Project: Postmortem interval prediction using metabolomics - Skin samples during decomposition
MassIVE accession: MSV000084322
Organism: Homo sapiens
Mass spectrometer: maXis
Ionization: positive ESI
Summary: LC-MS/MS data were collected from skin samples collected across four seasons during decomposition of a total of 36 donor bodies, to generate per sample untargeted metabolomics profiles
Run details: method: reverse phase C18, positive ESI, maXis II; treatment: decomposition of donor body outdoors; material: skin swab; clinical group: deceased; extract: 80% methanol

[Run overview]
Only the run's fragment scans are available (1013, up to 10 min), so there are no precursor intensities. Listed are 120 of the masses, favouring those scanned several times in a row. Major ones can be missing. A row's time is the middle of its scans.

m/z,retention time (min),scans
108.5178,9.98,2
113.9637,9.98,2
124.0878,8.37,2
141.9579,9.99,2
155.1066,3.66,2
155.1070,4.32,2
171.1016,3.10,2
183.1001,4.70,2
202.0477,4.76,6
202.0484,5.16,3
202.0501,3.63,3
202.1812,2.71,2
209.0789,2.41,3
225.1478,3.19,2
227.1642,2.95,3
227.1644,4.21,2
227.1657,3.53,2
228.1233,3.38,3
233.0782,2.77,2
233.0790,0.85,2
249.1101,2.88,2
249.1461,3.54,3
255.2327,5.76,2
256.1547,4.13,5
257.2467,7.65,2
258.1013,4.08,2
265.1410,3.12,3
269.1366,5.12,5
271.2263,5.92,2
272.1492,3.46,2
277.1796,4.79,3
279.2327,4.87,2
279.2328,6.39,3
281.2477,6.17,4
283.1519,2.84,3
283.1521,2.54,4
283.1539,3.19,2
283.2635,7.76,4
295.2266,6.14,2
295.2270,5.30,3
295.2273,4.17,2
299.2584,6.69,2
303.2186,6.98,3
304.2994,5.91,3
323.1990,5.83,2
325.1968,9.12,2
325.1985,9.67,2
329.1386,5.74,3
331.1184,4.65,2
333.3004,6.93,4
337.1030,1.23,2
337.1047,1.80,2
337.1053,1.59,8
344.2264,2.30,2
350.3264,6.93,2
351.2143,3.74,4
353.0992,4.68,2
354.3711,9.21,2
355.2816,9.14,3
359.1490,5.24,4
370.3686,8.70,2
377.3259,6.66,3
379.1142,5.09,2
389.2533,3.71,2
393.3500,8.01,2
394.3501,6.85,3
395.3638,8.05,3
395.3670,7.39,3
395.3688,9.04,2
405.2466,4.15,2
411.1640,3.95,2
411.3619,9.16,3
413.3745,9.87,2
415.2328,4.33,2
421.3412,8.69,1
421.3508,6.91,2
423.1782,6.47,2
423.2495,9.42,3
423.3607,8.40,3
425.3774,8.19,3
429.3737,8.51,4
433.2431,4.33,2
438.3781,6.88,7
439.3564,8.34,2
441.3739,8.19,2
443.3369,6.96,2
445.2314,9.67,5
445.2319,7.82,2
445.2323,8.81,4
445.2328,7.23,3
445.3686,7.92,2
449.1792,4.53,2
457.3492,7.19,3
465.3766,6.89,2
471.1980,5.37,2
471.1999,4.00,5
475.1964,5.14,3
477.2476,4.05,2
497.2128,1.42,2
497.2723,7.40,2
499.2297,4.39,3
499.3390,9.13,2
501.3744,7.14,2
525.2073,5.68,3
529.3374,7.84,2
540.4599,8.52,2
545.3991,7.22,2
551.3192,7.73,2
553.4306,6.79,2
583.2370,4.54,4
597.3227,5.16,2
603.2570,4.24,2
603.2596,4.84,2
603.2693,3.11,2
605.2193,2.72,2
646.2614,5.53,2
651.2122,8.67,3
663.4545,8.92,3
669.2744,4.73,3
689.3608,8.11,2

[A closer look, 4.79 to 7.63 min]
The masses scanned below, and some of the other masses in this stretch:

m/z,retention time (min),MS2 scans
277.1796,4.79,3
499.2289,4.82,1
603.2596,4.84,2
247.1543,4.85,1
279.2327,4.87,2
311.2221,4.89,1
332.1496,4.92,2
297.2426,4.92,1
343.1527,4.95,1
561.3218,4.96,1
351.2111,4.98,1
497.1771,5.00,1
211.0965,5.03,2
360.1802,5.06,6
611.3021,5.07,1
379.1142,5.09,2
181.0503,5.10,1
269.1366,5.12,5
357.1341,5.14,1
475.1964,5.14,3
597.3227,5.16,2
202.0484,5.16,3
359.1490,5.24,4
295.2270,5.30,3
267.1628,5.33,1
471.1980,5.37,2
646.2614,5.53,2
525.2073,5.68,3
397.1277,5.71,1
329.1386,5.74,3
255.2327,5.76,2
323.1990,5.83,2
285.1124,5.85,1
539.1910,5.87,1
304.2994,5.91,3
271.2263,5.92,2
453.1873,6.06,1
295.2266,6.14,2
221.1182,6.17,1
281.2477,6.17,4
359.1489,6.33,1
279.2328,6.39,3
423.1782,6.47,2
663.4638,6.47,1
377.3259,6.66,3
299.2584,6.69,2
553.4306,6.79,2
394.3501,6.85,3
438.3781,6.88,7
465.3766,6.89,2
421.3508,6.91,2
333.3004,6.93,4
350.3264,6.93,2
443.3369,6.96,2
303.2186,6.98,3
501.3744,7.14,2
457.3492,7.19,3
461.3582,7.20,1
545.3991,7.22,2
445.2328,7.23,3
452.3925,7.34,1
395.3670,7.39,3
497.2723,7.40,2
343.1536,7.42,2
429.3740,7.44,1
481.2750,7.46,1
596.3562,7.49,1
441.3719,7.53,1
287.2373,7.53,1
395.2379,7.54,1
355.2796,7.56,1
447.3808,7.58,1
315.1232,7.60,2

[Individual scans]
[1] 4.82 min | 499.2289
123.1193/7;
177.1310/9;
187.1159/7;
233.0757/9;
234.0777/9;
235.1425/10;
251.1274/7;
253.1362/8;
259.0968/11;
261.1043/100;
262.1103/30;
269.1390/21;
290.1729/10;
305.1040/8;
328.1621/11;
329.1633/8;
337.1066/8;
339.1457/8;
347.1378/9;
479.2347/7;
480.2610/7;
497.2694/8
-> Ion formula probably C26H36NaO8+. Another ion of the same compound would help confirm this. Some main peaks are unassigned, so the spectrum may be mixed.

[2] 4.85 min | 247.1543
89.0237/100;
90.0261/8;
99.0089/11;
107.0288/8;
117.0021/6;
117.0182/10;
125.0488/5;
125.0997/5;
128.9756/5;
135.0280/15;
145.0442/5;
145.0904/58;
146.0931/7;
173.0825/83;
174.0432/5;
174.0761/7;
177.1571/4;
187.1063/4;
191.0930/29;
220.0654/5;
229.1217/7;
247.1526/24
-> Likely dibutyl (s)-malate, CCCCOC(=O)CC(O)C(=O)OCCCC (C12H22O5, [M+H]+).
Chance of each structure for C12H22O5 [M+H]+:
dibutyl (s)-malate, CCCCOC(=O)CC(O)C(=O)OCCCC (0.72)
none of these (0.28)
Fragment ions:
m/z 89.0237 C3H5O3+ (loss of C9H18O2)
m/z 99.0089 C4H3O3+
m/z 117.0182 C4H5O4+ (loss of C8H18O)
m/z 135.0280 C4H7O5+ (loss of C8H16)
m/z 173.0825 C8H13O4+ (loss of C4H10O)
m/z 191.0930 C8H15O5+ (loss of C4H8)
m/z 247.1526 C12H23O5+ precursor

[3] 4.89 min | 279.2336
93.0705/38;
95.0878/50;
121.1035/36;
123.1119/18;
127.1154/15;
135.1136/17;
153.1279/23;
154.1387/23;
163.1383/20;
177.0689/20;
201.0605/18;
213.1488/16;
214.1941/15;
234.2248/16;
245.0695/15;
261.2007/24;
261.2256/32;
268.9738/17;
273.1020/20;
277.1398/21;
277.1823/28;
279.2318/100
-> Composition C18H31O2+; not identified further. A better scan would help confirm this.

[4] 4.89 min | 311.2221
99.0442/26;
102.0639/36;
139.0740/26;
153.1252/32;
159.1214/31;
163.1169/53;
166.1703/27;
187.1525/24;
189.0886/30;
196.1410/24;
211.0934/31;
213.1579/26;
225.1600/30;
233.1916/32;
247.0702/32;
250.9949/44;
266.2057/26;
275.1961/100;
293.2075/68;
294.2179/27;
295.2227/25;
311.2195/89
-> Composition C18H31O4+; not identified further. A better scan would help confirm this. Some main peaks are unassigned, so the spectrum may be mixed.

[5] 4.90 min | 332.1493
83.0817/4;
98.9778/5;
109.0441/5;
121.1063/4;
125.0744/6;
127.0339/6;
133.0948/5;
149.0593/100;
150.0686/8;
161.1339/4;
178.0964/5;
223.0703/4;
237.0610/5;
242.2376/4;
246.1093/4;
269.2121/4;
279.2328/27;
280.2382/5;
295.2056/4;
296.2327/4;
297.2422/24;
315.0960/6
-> Composition C18H22NO5+; not identified further. A better scan would help confirm this.
Fragment ions:
m/z 149.0593 C9H9O2+ (loss of C9H13NO3)
m/z 161.1339 C12H17+ (loss of C6H5NO5)

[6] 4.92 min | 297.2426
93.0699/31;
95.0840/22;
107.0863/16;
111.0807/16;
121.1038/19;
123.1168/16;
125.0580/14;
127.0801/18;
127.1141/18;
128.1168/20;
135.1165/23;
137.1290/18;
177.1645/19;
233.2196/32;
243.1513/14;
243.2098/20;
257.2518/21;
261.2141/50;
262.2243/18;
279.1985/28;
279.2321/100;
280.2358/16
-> Ion formula probably C18H33O3+. Some main peaks are unassigned, so the spectrum may be mixed.

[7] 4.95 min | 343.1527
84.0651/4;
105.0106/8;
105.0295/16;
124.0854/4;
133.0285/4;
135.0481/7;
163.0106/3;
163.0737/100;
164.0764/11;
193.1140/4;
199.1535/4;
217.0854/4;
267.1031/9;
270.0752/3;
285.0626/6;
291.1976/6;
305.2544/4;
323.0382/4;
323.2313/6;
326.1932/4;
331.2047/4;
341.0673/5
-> Tentatively Di(propylene glycol) dibenzoate, CC(COCC(C)OC(=O)c1ccccc1)OC(=O)c1ccccc1 (C20H22O5, [M+H]+).
Chance of each structure for C20H22O5 [M+H]+:
Di(propylene glycol) dibenzoate, CC(COCC(C)OC(=O)c1ccccc1)OC(=O)c1ccccc1 (0.52)
2-(2-benzoyloxypropoxy)propyl benzoate, CC(COC(=O)c1ccccc1)OCC(C)OC(=O)c1ccccc1 (0.05)
3-(2-benzoyloxypropoxy)propyl benzoate, CC(COCCCOC(=O)c1ccccc1)OC(=O)c1ccccc1 (0.03)
none of these (0.40)
Fragment ions:
m/z 163.0737 C10H11O2+ (loss of C10H12O3)
m/z 267.1031 C17H15O3+ (loss of C3H8O2)

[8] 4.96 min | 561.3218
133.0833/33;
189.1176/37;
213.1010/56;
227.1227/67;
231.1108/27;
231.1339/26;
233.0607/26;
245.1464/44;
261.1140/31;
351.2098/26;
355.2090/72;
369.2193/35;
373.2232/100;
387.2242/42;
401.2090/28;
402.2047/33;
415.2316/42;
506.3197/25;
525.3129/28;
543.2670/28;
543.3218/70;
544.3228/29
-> Composition C28H49O11+; not identified further. A better scan would help confirm this. Some main peaks are unassigned, so the spectrum may be mixed.

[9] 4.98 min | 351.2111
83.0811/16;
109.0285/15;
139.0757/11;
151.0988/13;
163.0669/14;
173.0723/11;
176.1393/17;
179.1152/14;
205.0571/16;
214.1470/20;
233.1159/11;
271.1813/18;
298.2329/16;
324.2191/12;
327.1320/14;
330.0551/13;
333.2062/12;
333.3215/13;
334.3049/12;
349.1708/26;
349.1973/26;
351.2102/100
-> Ion formula probably C18H32NaO5+. Another ion of the same compound would help confirm this.

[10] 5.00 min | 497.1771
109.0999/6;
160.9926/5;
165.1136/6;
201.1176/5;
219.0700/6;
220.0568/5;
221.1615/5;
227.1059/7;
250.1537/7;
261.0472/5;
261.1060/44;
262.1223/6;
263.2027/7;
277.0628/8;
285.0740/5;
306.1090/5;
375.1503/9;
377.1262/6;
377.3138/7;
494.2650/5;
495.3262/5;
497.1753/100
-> Ion formula probably C25H30NaO9+. A better scan would help confirm this.

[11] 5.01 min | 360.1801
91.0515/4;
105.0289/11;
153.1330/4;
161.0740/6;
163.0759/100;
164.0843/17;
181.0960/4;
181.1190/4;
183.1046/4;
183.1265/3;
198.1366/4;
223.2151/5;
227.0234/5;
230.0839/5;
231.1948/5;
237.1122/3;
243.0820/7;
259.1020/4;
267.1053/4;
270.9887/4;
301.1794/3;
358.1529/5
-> Ion formula probably C20H26NO5+.
Fragment ions:
m/z 163.0759 C10H11O2+ (loss of C10H15NO3)
m/z 243.0820 C18H11O+

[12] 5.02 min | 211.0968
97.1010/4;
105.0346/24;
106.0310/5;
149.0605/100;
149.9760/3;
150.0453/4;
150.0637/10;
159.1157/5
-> Likely 2-(2-Hydroxyethoxy)ethyl benzoate, O=C(OCCOCCO)c1ccccc1 (C11H14O4, [M+H]+). Class: Benzene and substituted derivatives.
Chance of each structure for C11H14O4 [M+H]+:
2-(2-Hydroxyethoxy)ethyl benzoate, O=C(OCCOCCO)c1ccccc1 (0.74)
none of these (0.26)
Fragment ions:
m/z 105.0346 C7H5O+ benzoyl
m/z 149.0605 C9H9O2+ (loss of C2H6O2)

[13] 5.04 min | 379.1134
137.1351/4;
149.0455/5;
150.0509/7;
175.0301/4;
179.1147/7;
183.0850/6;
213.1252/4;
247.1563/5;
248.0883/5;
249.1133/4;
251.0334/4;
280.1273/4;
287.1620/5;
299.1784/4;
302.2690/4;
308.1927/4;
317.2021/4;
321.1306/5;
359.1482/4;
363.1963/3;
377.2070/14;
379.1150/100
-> Ion formula probably C20H20NaO6+. Another ion of the same compound would help confirm this.

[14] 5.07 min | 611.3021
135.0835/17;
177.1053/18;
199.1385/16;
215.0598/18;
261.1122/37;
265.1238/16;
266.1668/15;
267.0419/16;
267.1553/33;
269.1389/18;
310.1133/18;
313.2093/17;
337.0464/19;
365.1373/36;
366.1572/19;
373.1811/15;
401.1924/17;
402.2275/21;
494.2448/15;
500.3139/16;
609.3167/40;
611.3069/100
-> Composition C29H48NaO12+; not identified further. Class: Glycerolipids. Another ion of the same compound would help confirm this.
Fragment ions:
m/z 265.1238 C18H17O2+
m/z 267.1553 C13H24NaO4+
m/z 373.1811 C16H30NaO8+
m/z 401.1924 C21H30NaO6+
m/z 611.3069 C29H48NaO12+ precursor

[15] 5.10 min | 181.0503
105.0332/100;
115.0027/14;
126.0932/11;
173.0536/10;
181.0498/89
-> Ion formula probably C9H9O4+. Possibly formed in the source.
Fragment ions:
m/z 105.0332 C7H5O+ (loss of C2H4O3)
m/z 115.0027 C4H3O4+ (loss of C5H6)
m/z 181.0498 C9H9O4+ precursor

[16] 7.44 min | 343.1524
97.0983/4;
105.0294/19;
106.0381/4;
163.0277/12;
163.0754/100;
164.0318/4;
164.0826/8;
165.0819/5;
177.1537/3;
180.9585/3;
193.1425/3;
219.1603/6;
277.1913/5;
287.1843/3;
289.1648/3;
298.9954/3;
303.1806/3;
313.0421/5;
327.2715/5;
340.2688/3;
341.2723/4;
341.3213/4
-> Likely Di(propylene glycol) dibenzoate, CC(COCC(C)OC(=O)c1ccccc1)OC(=O)c1ccccc1 (C20H22O5, [M+H]+). A better scan would help confirm this.
Chance of each structure for C20H22O5 [M+H]+:
Di(propylene glycol) dibenzoate, CC(COCC(C)OC(=O)c1ccccc1)OC(=O)c1ccccc1 (0.78)
3-(3-benzoyloxypropoxy)propyl benzoate, O=C(OCCCOCCCOC(=O)c1ccccc1)c1ccccc1 (0.04)
2-(2-benzoyloxypropoxy)propyl benzoate, CC(COC(=O)c1ccccc1)OCC(C)OC(=O)c1ccccc1 (0.04)
none of these (0.14)
Fragment ions:
m/z 163.0754 C10H11O2+ (loss of C10H12O3)

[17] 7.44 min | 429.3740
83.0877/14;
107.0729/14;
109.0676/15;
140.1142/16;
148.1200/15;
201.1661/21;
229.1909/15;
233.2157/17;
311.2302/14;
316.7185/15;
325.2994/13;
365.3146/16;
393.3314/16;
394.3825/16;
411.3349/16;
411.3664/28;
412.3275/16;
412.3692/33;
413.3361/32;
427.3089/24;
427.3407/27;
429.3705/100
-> Ion formula probably C29H49O2+. A better scan would help confirm this. Some main peaks are unassigned, so the spectrum may be mixed.

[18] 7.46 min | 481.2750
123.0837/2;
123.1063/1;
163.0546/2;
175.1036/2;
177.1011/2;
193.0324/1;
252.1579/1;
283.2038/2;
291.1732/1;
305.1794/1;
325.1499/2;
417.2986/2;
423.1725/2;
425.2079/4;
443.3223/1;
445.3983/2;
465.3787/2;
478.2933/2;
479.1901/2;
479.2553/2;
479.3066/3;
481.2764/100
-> Ion formula probably C24H42NaO8+. Another ion of the same compound would help confirm this.

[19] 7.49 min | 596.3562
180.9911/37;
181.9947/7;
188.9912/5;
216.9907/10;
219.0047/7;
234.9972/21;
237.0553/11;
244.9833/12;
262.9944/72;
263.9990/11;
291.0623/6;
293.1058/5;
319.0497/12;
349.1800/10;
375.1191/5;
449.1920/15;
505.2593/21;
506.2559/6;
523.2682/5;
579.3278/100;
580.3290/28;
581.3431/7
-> Ion formula probably C28H55NO10P+.
Fragment ions:
m/z 180.9911 C4H6O6P+
m/z 216.9907 C7H6O6P+
m/z 219.0047 C7H8O6P+
m/z 237.0553 C15H9O3+
m/z 244.9833 C8H6O7P+
m/z 262.9944 C8H8O8P+
m/z 349.1800 C16H30O6P+
m/z 523.2682 C24H44O10P+ (loss of C4H11N)
m/z 579.3278 C28H52O10P+ (loss of NH3)

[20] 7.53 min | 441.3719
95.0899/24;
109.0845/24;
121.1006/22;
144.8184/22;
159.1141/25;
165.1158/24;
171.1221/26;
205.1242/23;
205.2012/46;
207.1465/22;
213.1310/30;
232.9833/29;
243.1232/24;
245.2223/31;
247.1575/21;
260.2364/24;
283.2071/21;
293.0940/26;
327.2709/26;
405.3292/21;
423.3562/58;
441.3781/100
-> Ion formula probably C30H49O2+. Some main peaks are unassigned, so the spectrum may be mixed.

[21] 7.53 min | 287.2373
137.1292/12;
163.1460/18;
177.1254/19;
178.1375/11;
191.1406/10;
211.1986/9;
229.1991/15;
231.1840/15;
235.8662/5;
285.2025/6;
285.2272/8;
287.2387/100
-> Ion formula probably C20H31O+. A better scan would help confirm this.

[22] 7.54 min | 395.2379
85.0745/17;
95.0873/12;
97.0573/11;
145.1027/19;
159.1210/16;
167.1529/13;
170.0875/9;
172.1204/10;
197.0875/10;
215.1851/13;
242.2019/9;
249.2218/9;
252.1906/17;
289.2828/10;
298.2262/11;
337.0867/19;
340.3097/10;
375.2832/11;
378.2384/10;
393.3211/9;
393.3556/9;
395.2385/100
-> Low-mass fragments fit 95.0873 C7H11+, 85.0745 C4H9N2+.

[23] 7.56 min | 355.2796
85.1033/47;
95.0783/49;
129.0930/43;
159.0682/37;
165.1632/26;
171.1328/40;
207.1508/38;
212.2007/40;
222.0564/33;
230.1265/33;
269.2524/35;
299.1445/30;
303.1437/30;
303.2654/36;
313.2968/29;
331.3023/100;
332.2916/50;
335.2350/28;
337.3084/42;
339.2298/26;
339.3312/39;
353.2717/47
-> Ion formula probably C21H39O4+. A better scan would help confirm this.

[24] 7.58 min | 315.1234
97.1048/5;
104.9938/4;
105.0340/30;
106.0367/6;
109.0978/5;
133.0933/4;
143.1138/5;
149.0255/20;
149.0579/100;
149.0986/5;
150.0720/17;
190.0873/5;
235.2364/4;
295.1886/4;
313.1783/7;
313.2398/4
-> Ion formula probably C18H19O5+. A better scan would help confirm this. Some main peaks are unassigned, so the spectrum may be mixed.

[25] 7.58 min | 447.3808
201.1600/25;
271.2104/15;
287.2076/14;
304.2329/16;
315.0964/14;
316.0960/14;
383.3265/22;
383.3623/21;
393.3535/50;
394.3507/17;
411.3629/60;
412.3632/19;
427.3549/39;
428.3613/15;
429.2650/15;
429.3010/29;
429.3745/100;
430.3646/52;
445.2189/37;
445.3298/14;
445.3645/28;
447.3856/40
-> Ion formula probably C29H51O3+. Some main peaks are unassigned, so the spectrum may be mixed.

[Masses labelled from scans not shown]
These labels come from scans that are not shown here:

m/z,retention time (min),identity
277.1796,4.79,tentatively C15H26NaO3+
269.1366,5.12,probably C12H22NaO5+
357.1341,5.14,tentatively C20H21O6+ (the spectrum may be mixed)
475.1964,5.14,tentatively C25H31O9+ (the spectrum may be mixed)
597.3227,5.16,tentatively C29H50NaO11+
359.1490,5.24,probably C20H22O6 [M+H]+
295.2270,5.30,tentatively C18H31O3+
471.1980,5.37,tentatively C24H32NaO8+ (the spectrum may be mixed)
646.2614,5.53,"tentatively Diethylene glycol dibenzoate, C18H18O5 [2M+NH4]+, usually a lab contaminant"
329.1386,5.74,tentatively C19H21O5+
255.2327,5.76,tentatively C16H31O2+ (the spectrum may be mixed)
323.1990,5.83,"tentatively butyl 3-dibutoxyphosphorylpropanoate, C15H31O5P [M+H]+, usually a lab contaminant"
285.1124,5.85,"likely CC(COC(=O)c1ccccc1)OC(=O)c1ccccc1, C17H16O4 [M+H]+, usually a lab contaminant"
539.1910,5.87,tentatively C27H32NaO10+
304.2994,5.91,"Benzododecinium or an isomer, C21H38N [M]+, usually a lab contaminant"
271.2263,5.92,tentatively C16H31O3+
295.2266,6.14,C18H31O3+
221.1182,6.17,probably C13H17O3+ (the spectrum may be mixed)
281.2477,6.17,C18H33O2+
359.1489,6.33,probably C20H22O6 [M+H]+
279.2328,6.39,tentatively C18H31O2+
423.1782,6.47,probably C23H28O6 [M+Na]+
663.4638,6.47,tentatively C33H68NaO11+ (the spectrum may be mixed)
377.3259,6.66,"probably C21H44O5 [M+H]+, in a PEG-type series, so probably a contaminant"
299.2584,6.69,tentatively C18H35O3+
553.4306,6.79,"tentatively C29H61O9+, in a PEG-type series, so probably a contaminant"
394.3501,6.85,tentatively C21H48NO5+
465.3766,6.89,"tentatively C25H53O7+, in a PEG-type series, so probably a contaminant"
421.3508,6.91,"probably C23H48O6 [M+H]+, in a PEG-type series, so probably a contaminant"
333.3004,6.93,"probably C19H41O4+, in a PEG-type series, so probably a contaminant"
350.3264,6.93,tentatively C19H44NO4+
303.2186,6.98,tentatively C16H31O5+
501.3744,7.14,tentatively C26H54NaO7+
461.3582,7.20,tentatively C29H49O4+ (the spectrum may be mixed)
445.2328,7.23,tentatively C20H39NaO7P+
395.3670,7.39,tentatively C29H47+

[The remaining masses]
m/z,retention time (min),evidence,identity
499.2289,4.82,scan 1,tentatively C26H36NaO8+ (the spectrum may be mixed)
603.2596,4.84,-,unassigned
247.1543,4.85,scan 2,"likely dibutyl (s)-malate, C12H22O5 [M+H]+, usually a lab contaminant"
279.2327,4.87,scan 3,probably C18H31O2+
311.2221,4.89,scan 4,probably C18H31O4+ (the spectrum may be mixed)
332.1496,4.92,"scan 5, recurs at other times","probably C18H22NO5+ (perhaps background, or a peak's tail)"
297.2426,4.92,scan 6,tentatively C18H33O3+ (the spectrum may be mixed)
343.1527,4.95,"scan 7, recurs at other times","tentatively Di(propylene glycol) dibenzoate, C20H22O5 [M+H]+, usually a lab contaminant (perhaps background, or a peak's tail)"
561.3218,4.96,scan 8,probably C28H49O11+ (the spectrum may be mixed)
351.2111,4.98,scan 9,tentatively C18H32NaO5+
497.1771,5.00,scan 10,tentatively C25H30NaO9+
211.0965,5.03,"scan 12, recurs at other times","likely 2-(2-Hydroxyethoxy)ethyl benzoate, C11H14O4 [M+H]+, usually a lab contaminant (perhaps background, or a peak's tail)"
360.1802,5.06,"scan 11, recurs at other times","tentatively C20H26NO5+ (perhaps background, or a peak's tail)"
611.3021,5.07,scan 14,probably C29H48NaO12+
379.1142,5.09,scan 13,tentatively C20H20NaO6+
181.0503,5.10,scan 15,tentatively C9H9O4+
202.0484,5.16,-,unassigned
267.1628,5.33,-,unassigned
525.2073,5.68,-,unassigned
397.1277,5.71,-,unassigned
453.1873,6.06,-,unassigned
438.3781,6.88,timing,"probably [M+NH4]+ of the molecule that gives 421.3508 (C23H48O6), in a PEG-type series, so probably a contaminant"
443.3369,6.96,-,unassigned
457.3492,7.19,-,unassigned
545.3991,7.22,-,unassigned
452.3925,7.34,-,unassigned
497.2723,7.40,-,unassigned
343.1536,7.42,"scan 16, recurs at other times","likely Di(propylene glycol) dibenzoate, C20H22O5 [M+H]+, usually a lab contaminant (perhaps background, or a peak's tail)"
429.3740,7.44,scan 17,tentatively C29H49O2+ (the spectrum may be mixed)
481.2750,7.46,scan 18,tentatively C24H42NaO8+
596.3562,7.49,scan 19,tentatively C28H55NO10P+
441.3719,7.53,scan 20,tentatively C30H49O2+ (the spectrum may be mixed)
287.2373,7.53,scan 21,tentatively C20H31O+
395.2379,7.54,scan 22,unassigned
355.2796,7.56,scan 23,tentatively C21H39O4+
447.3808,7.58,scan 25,tentatively C29H51O3+ (the spectrum may be mixed)
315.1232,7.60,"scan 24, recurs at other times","tentatively C18H19O5+ (the spectrum may be mixed) (perhaps background, or a peak's tail)"

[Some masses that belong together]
- At 6.91 min, 2 masses probably come from one molecule, C23H48O6, in a PEG-type series, so probably a contaminant: 421.3508 [M+H]+ and 438.3781 [M+NH4]+.